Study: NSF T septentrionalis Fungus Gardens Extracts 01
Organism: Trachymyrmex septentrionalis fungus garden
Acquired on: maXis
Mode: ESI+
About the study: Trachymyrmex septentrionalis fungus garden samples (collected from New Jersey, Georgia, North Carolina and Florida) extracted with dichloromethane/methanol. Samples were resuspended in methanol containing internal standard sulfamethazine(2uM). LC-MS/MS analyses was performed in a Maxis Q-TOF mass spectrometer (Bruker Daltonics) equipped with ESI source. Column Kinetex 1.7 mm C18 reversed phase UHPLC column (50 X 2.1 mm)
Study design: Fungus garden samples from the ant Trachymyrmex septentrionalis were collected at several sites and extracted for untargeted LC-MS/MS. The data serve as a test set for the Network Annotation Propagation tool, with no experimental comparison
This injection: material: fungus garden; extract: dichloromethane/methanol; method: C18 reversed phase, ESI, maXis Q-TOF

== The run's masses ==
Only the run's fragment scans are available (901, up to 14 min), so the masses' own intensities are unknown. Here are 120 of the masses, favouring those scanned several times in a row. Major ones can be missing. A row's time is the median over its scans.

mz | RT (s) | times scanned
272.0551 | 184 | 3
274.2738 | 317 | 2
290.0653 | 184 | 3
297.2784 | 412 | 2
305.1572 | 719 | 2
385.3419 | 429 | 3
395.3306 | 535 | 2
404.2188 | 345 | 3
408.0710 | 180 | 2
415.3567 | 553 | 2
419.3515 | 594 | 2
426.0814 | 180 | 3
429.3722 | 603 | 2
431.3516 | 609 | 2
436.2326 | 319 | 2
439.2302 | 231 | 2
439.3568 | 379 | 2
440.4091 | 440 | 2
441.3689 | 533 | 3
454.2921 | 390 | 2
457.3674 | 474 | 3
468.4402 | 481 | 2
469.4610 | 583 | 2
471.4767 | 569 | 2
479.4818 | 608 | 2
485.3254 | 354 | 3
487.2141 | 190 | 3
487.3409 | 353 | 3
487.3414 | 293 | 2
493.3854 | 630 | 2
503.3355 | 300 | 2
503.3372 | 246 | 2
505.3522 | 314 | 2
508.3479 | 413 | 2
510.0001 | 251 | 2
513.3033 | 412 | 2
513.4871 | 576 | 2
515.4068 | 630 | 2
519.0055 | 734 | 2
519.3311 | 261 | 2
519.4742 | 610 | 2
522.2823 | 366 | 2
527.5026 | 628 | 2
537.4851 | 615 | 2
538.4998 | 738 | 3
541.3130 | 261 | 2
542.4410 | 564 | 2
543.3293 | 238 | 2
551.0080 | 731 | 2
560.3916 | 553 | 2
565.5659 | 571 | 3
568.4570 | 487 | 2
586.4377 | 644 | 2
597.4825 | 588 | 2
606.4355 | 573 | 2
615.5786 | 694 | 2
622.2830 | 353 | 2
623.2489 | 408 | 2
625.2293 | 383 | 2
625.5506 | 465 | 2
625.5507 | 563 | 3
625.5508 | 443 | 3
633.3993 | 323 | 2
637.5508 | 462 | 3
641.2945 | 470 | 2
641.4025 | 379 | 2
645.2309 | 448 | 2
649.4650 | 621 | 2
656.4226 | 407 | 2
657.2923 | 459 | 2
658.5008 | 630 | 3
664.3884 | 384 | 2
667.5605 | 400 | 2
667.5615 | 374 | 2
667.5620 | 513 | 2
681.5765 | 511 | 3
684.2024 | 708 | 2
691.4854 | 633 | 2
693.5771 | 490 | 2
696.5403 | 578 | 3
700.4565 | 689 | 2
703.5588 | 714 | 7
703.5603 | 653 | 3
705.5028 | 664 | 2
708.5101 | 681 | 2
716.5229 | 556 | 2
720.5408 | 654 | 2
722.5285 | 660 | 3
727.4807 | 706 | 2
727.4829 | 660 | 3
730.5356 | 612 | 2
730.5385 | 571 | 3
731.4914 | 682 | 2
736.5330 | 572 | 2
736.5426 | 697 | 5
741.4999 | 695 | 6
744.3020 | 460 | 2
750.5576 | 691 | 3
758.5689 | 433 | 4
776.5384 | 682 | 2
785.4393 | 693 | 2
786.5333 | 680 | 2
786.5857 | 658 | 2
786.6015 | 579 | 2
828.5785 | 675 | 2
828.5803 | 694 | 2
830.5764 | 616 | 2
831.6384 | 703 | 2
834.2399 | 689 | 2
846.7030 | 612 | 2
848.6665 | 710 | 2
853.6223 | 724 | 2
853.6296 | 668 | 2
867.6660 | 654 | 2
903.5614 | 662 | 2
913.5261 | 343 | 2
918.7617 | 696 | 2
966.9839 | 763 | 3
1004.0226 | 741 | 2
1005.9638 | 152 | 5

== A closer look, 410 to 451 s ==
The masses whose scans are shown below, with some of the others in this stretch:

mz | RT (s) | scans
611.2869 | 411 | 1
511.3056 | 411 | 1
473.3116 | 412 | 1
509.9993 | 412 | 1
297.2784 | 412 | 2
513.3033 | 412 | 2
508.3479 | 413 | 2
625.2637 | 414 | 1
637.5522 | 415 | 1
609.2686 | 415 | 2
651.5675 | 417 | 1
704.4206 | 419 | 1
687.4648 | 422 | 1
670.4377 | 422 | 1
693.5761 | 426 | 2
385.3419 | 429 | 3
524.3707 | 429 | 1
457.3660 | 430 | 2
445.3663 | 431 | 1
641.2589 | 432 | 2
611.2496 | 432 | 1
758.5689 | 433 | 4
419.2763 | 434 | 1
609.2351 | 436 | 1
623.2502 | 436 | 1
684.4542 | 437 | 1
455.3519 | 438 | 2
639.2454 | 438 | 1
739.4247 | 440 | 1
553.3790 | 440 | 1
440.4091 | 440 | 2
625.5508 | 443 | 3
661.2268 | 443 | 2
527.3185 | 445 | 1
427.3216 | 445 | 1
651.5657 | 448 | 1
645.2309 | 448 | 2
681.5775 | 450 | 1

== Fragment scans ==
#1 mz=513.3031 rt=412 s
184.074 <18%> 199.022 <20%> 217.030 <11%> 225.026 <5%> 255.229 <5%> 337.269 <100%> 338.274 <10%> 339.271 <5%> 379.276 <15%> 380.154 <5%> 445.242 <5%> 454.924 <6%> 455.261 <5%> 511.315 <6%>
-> Best ion formula, uncertain: C25H46NaO9+. This scan alone may not settle the call.

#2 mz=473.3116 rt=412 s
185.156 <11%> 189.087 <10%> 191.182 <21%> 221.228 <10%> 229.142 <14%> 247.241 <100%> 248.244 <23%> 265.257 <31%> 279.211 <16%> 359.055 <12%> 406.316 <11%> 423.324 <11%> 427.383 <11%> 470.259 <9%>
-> Best ion formula, uncertain: C25H45O8+.

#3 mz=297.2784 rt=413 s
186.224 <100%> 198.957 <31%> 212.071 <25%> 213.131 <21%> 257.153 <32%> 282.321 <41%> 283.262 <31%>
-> Best ion formula, uncertain: C19H37O2+. Much of the strong signal is not assigned to this ion.

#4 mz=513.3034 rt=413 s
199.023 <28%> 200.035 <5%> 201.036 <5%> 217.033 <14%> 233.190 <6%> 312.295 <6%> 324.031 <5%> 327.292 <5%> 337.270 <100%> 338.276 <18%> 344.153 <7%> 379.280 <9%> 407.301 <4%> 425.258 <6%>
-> Best ion formula, uncertain: C25H46NaO9+.
Peaks: 407.301: C21H43O7+; 337.270: C19H38NaO3+; 233.190: C16H25O+; 217.033: C6H10NaO7+; 199.023: C8H7O6+

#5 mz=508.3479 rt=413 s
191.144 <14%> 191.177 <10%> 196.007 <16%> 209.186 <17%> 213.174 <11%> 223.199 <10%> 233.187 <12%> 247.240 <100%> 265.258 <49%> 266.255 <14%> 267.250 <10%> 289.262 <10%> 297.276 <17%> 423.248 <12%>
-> Best ion formula, uncertain: C25H50NO9+. This ion alone may not settle the call.

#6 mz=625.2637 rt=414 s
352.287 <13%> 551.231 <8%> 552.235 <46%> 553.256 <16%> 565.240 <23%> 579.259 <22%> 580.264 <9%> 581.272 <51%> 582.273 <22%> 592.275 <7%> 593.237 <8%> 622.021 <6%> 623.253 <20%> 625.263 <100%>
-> Best ion formula, uncertain: C35H37N4O7+.

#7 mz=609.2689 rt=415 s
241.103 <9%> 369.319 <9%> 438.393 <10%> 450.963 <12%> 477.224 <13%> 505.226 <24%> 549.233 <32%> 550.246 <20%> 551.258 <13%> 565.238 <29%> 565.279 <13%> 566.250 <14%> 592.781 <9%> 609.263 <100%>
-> Precursor loses CO2 to 565.279.

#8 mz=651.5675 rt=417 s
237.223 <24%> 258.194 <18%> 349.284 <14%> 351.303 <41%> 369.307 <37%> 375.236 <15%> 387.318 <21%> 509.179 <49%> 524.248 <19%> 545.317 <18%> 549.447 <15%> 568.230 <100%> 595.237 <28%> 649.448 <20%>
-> Ion formula C39H75N2O5+; adduct and structure open. This scan alone may not settle the call. Much of the strong signal is not assigned to this ion.

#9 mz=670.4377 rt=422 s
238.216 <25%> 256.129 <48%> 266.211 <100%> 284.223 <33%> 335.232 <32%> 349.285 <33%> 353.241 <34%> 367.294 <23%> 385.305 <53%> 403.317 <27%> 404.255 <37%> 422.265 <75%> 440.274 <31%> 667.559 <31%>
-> Tentatively Stephensiolide I, CCCCCCCCCCCC(=O)NC1C(=O)NC(CO)C(=O)NC(CO)C(=O)NC(C(C)C)C(=O)NC(C(C)CC)C(=O)OC1C or a related isomer (C33H59N5O9, [M+H]+).
Peaks: 440.274: C22H38N3O6+; 422.265: C22H36N3O5+; 404.255: C22H34N3O4+; 403.317: C21H43N2O5+; 367.294: C21H39N2O3+; 349.285: C21H37N2O2+; 335.232: C19H31N2O3+; 284.223: C16H30NO3+; 266.211: C16H28NO2+; 256.129: C11H18N3O4+; 238.216: C15H28NO+
Ranked candidates for C33H59N5O9 [M+H]+: Stephensiolide I, CCCCCCCCCCCC(=O)NC1C(=O)NC(CO)C(=O)NC(CO)C(=O)NC(C(C)C)C(=O)NC(C(C)CC)C(=O)OC1C, p=27%; something else, p=73%

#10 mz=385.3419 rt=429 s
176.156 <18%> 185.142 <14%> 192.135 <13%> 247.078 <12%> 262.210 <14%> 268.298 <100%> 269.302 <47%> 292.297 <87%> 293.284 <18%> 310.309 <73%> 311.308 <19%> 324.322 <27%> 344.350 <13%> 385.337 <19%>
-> Best ion formula, uncertain: C22H45N2O3+. This scan alone may not settle the call.

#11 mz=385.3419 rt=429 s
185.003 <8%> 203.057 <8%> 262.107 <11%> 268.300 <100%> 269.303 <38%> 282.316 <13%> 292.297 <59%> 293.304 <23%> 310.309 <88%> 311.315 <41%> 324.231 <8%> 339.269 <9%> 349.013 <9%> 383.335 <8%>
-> Best ion formula, uncertain: C22H45N2O3+. This scan alone may not settle the call.
Peaks: 310.309: C20H40NO+ loss of C2H5NO2; 282.316: C19H40N+; 268.300: C18H38N+

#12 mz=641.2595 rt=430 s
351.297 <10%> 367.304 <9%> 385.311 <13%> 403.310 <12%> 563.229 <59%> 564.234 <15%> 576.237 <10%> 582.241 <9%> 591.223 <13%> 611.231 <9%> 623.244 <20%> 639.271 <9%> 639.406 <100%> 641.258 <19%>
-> Ion formula C35H37N4O8+; adduct and structure open. This scan alone may not settle the call.

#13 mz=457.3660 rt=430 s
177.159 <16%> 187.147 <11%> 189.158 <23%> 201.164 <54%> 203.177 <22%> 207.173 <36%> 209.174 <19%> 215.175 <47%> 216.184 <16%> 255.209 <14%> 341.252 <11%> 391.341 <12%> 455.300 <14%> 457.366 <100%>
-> Ion formula C30H49O3+; adduct and structure open.

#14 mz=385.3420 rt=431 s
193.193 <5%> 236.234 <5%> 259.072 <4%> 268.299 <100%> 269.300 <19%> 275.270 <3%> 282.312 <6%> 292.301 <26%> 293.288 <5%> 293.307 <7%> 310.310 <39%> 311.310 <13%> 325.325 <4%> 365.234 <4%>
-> Best ion formula, uncertain: C22H45N2O3+. This scan alone may not settle the call.
Peaks: 310.310: C20H40NO+ loss of C2H5NO2; 268.299: C18H38N+

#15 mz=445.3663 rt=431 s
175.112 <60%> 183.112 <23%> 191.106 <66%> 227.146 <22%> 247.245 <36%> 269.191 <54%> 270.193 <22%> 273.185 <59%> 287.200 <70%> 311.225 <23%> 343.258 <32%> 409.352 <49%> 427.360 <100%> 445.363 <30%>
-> Best ion formula, uncertain: C29H49O3+.

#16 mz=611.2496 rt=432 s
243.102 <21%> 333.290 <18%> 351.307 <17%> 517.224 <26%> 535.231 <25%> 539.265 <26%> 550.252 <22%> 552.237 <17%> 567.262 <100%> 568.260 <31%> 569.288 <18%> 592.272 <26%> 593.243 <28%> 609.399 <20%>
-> Best ion formula, uncertain: C34H35N4O7+.

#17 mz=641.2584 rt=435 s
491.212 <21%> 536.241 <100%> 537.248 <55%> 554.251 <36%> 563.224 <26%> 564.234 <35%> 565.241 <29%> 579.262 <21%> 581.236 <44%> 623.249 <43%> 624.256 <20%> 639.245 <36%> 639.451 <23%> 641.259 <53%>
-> Ion formula C35H37N4O8+; adduct and structure open. This scan alone may not settle the call.

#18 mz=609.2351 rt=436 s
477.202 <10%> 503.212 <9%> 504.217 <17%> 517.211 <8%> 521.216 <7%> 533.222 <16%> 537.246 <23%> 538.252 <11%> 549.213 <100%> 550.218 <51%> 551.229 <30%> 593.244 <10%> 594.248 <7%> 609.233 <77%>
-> Formula candidates: C29H36F3N4O5S+, score 0.14. Precursor loses C2H4O2 to 549.213.

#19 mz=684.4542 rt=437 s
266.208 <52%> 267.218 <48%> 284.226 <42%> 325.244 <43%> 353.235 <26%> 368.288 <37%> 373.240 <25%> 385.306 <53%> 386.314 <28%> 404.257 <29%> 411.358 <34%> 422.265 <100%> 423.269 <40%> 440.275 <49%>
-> Best ion formula, uncertain: C34H62N5O9+. This scan alone may not settle the call.
Peaks: 440.275: C22H38N3O6+; 422.265: C22H36N3O5+; 411.358: C24H47N2O3+; 404.257: C24H36O5+•; 385.306: C21H41N2O4+; 373.240: C26H31NO+•; 368.288: C15H38N5O5+; 325.244: C13H33N4O5+; 267.218: C14H27N4O+; 266.208: C11H28N3O4+
Ranked candidates for C34H61N5O9 [M+H]+: Stephensiolide K, CCCCCCCCCCCC(=O)NC1C(=O)NC(CO)C(=O)NC(CO)C(=O)NC(C(C)CC)C(=O)NC(C(C)CC)C(=O)OC1C, p=28%; CCCCCCCCCCC1OC(=O)CNC(=O)C(CO)NC(=O)C(CO)NC(=O)C(C(C)C)NC(=O)C(CC(C)C)N(C)C(=O)C1C, p=3%; something else, p=69%

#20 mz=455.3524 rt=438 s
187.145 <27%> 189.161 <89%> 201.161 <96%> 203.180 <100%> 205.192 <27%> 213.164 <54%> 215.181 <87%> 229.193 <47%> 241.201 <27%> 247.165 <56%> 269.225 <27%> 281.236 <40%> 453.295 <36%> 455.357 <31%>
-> Ion formula C30H47O3+; adduct and structure open. Much of the strong signal is not assigned to this ion.

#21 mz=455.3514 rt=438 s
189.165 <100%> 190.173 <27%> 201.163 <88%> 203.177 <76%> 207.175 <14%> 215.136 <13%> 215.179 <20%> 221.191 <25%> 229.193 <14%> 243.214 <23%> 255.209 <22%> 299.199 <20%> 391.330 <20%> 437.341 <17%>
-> Ion formula C30H47O3+; adduct and structure open.

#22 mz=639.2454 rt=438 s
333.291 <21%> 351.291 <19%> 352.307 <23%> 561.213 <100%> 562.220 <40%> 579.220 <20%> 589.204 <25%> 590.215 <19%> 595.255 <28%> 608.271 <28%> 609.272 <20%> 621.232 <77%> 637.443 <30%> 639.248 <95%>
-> Best ion formula, uncertain: C35H35N4O8+.

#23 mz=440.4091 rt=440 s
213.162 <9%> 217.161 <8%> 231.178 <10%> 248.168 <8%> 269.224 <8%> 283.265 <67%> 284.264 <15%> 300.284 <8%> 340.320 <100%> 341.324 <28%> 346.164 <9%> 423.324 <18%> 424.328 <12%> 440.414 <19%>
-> Ion formula C27H54NO3+; adduct and structure open.

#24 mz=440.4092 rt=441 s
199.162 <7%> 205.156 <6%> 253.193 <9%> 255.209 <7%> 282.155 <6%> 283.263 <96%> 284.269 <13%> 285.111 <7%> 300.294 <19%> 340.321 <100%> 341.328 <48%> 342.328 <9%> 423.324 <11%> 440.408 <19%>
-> Best ion formula, uncertain: C27H54NO3+. This scan alone may not settle the call.
Peaks: 440.408: C27H54NO3+ precursor; 340.321: C21H42NO2+; 283.263: C18H35O2+

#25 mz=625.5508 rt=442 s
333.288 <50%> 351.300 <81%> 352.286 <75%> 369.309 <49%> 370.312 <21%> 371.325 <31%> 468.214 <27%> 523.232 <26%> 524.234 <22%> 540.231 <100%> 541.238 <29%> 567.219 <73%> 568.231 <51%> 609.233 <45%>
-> Best ion formula, uncertain: C37H73N2O5+. Much of the strong signal is not assigned to this ion.

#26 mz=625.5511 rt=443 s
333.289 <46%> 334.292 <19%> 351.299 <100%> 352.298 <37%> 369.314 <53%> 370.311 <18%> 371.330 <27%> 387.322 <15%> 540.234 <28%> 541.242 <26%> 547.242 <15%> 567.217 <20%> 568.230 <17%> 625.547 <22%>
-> Best ion formula, uncertain: C37H73N2O5+.

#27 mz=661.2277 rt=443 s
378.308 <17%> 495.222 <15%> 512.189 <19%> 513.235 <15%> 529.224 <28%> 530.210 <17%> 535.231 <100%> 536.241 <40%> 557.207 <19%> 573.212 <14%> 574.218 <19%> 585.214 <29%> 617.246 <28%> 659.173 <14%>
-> Best ion formula, uncertain: C35H34N4NaO8+. This ion alone may not settle the call.

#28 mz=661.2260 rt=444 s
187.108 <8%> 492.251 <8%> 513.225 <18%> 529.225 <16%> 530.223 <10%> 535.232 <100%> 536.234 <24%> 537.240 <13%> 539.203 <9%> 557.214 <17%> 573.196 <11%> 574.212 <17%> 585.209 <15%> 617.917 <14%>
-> Best ion formula, uncertain: C35H34N4NaO8+. This ion alone may not settle the call.
Peaks: 585.209: C33H30N4NaO5+ loss of C2H4O3; 529.225: C33H29N4O3+; 187.108: C8H15N2O3+

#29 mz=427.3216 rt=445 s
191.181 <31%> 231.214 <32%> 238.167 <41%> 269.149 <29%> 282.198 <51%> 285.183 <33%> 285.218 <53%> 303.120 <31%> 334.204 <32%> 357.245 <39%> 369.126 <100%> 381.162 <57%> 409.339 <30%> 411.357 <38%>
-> Best ion formula, uncertain: C28H43O3+. This scan alone may not settle the call. Much of the strong signal is not assigned to this ion.

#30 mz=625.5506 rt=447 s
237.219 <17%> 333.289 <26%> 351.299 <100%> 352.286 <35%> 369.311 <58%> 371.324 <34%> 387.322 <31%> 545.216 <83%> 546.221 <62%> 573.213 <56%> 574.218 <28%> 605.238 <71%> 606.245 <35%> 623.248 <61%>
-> Best ion formula, uncertain: C37H73N2O5+. This scan alone may not settle the call. Much of the strong signal is not assigned to this ion.

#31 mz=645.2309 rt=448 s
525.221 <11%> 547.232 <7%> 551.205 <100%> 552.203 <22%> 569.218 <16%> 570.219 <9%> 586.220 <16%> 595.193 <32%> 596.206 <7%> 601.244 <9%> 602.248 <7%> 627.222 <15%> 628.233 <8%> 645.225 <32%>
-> Best ion formula, uncertain: C35H34N4NaO7+. This ion alone may not settle the call.
Peaks: 645.225: C35H34N4NaO7+ precursor; 627.222: C35H32N4NaO6+ loss of H2O; 601.244: C34H34N4NaO5+ loss of CO2; 552.203: C33H30NO7+ loss of C2H4N3Na

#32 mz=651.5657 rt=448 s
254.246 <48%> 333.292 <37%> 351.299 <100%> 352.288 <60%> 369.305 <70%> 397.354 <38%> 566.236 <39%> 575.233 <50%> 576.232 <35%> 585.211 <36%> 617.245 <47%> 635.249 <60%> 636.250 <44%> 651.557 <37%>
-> Ion formula C39H75N2O5+; adduct and structure open. This scan alone may not settle the call. Much of the strong signal is not assigned to this ion.

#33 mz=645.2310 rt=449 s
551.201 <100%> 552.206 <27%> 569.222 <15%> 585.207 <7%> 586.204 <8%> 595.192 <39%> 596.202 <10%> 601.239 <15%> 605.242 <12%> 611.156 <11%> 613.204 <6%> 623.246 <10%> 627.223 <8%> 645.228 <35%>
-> Best ion formula, uncertain: C35H34N4NaO7+. This ion alone may not settle the call.
Peaks: 645.228: C35H34N4NaO7+ precursor; 627.223: C35H32N4NaO6+ loss of H2O; 613.204: C34H30N4NaO6+ loss of CH4O; 601.239: C34H34N4NaO5+ loss of CO2; 551.201: C32H32NaO7+ loss of C3H2N4

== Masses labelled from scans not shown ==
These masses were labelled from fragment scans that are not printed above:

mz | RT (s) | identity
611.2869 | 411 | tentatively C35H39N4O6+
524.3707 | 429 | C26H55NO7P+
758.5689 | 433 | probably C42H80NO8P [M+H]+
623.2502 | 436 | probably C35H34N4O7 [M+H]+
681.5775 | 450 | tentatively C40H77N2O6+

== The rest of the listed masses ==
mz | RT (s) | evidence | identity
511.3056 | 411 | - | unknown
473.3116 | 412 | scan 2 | tentatively C25H45O8+
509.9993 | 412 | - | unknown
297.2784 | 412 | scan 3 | tentatively C19H37O2+ (the spectrum may be mixed)
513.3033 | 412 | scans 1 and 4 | tentatively C25H46NaO9+
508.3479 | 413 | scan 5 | tentatively C25H50NO9+
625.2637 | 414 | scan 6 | tentatively C35H37N4O7+
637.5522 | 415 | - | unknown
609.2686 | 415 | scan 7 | unknown
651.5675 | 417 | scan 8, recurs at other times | probably C39H75N2O5+ (the spectrum may be mixed) (perhaps background, or a peak's tail)
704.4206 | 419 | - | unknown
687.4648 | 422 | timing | probably [M+NH4]+ of the molecule that gives 670.4377 (tentatively Stephensiolide I or an isomer)
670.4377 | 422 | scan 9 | tentatively Stephensiolide I or an isomer, C33H59N5O9 [M+H]+
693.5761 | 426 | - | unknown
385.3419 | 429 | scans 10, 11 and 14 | tentatively C22H45N2O3+
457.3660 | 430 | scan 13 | probably C30H49O3+
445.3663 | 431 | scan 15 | tentatively C29H49O3+
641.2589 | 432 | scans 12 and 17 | probably C35H37N4O8+
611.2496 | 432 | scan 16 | tentatively C34H35N4O7+
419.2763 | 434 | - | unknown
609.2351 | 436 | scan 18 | unknown
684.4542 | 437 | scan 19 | tentatively C34H62N5O9+
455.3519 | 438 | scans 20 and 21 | probably C30H47O3+ (the spectrum may be mixed)
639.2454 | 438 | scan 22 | tentatively C35H35N4O8+
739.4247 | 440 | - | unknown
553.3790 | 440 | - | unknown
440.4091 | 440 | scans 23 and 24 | probably C27H54NO3+
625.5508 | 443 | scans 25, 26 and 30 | tentatively C37H73N2O5+ (the spectrum may be mixed)
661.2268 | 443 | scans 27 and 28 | tentatively C35H34N4NaO8+
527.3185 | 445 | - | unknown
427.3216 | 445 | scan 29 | tentatively C28H43O3+ (the spectrum may be mixed)
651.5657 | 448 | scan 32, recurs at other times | probably C39H75N2O5+ (the spectrum may be mixed) (perhaps background, or a peak's tail)
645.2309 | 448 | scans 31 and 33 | tentatively C35H34N4NaO7+

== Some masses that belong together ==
- At 422 s, 2 masses probably come from one molecule, tentatively Stephensiolide I or an isomer (C33H59N5O9): 670.4377 [M+H]+ and 687.4648 [M+NH4]+.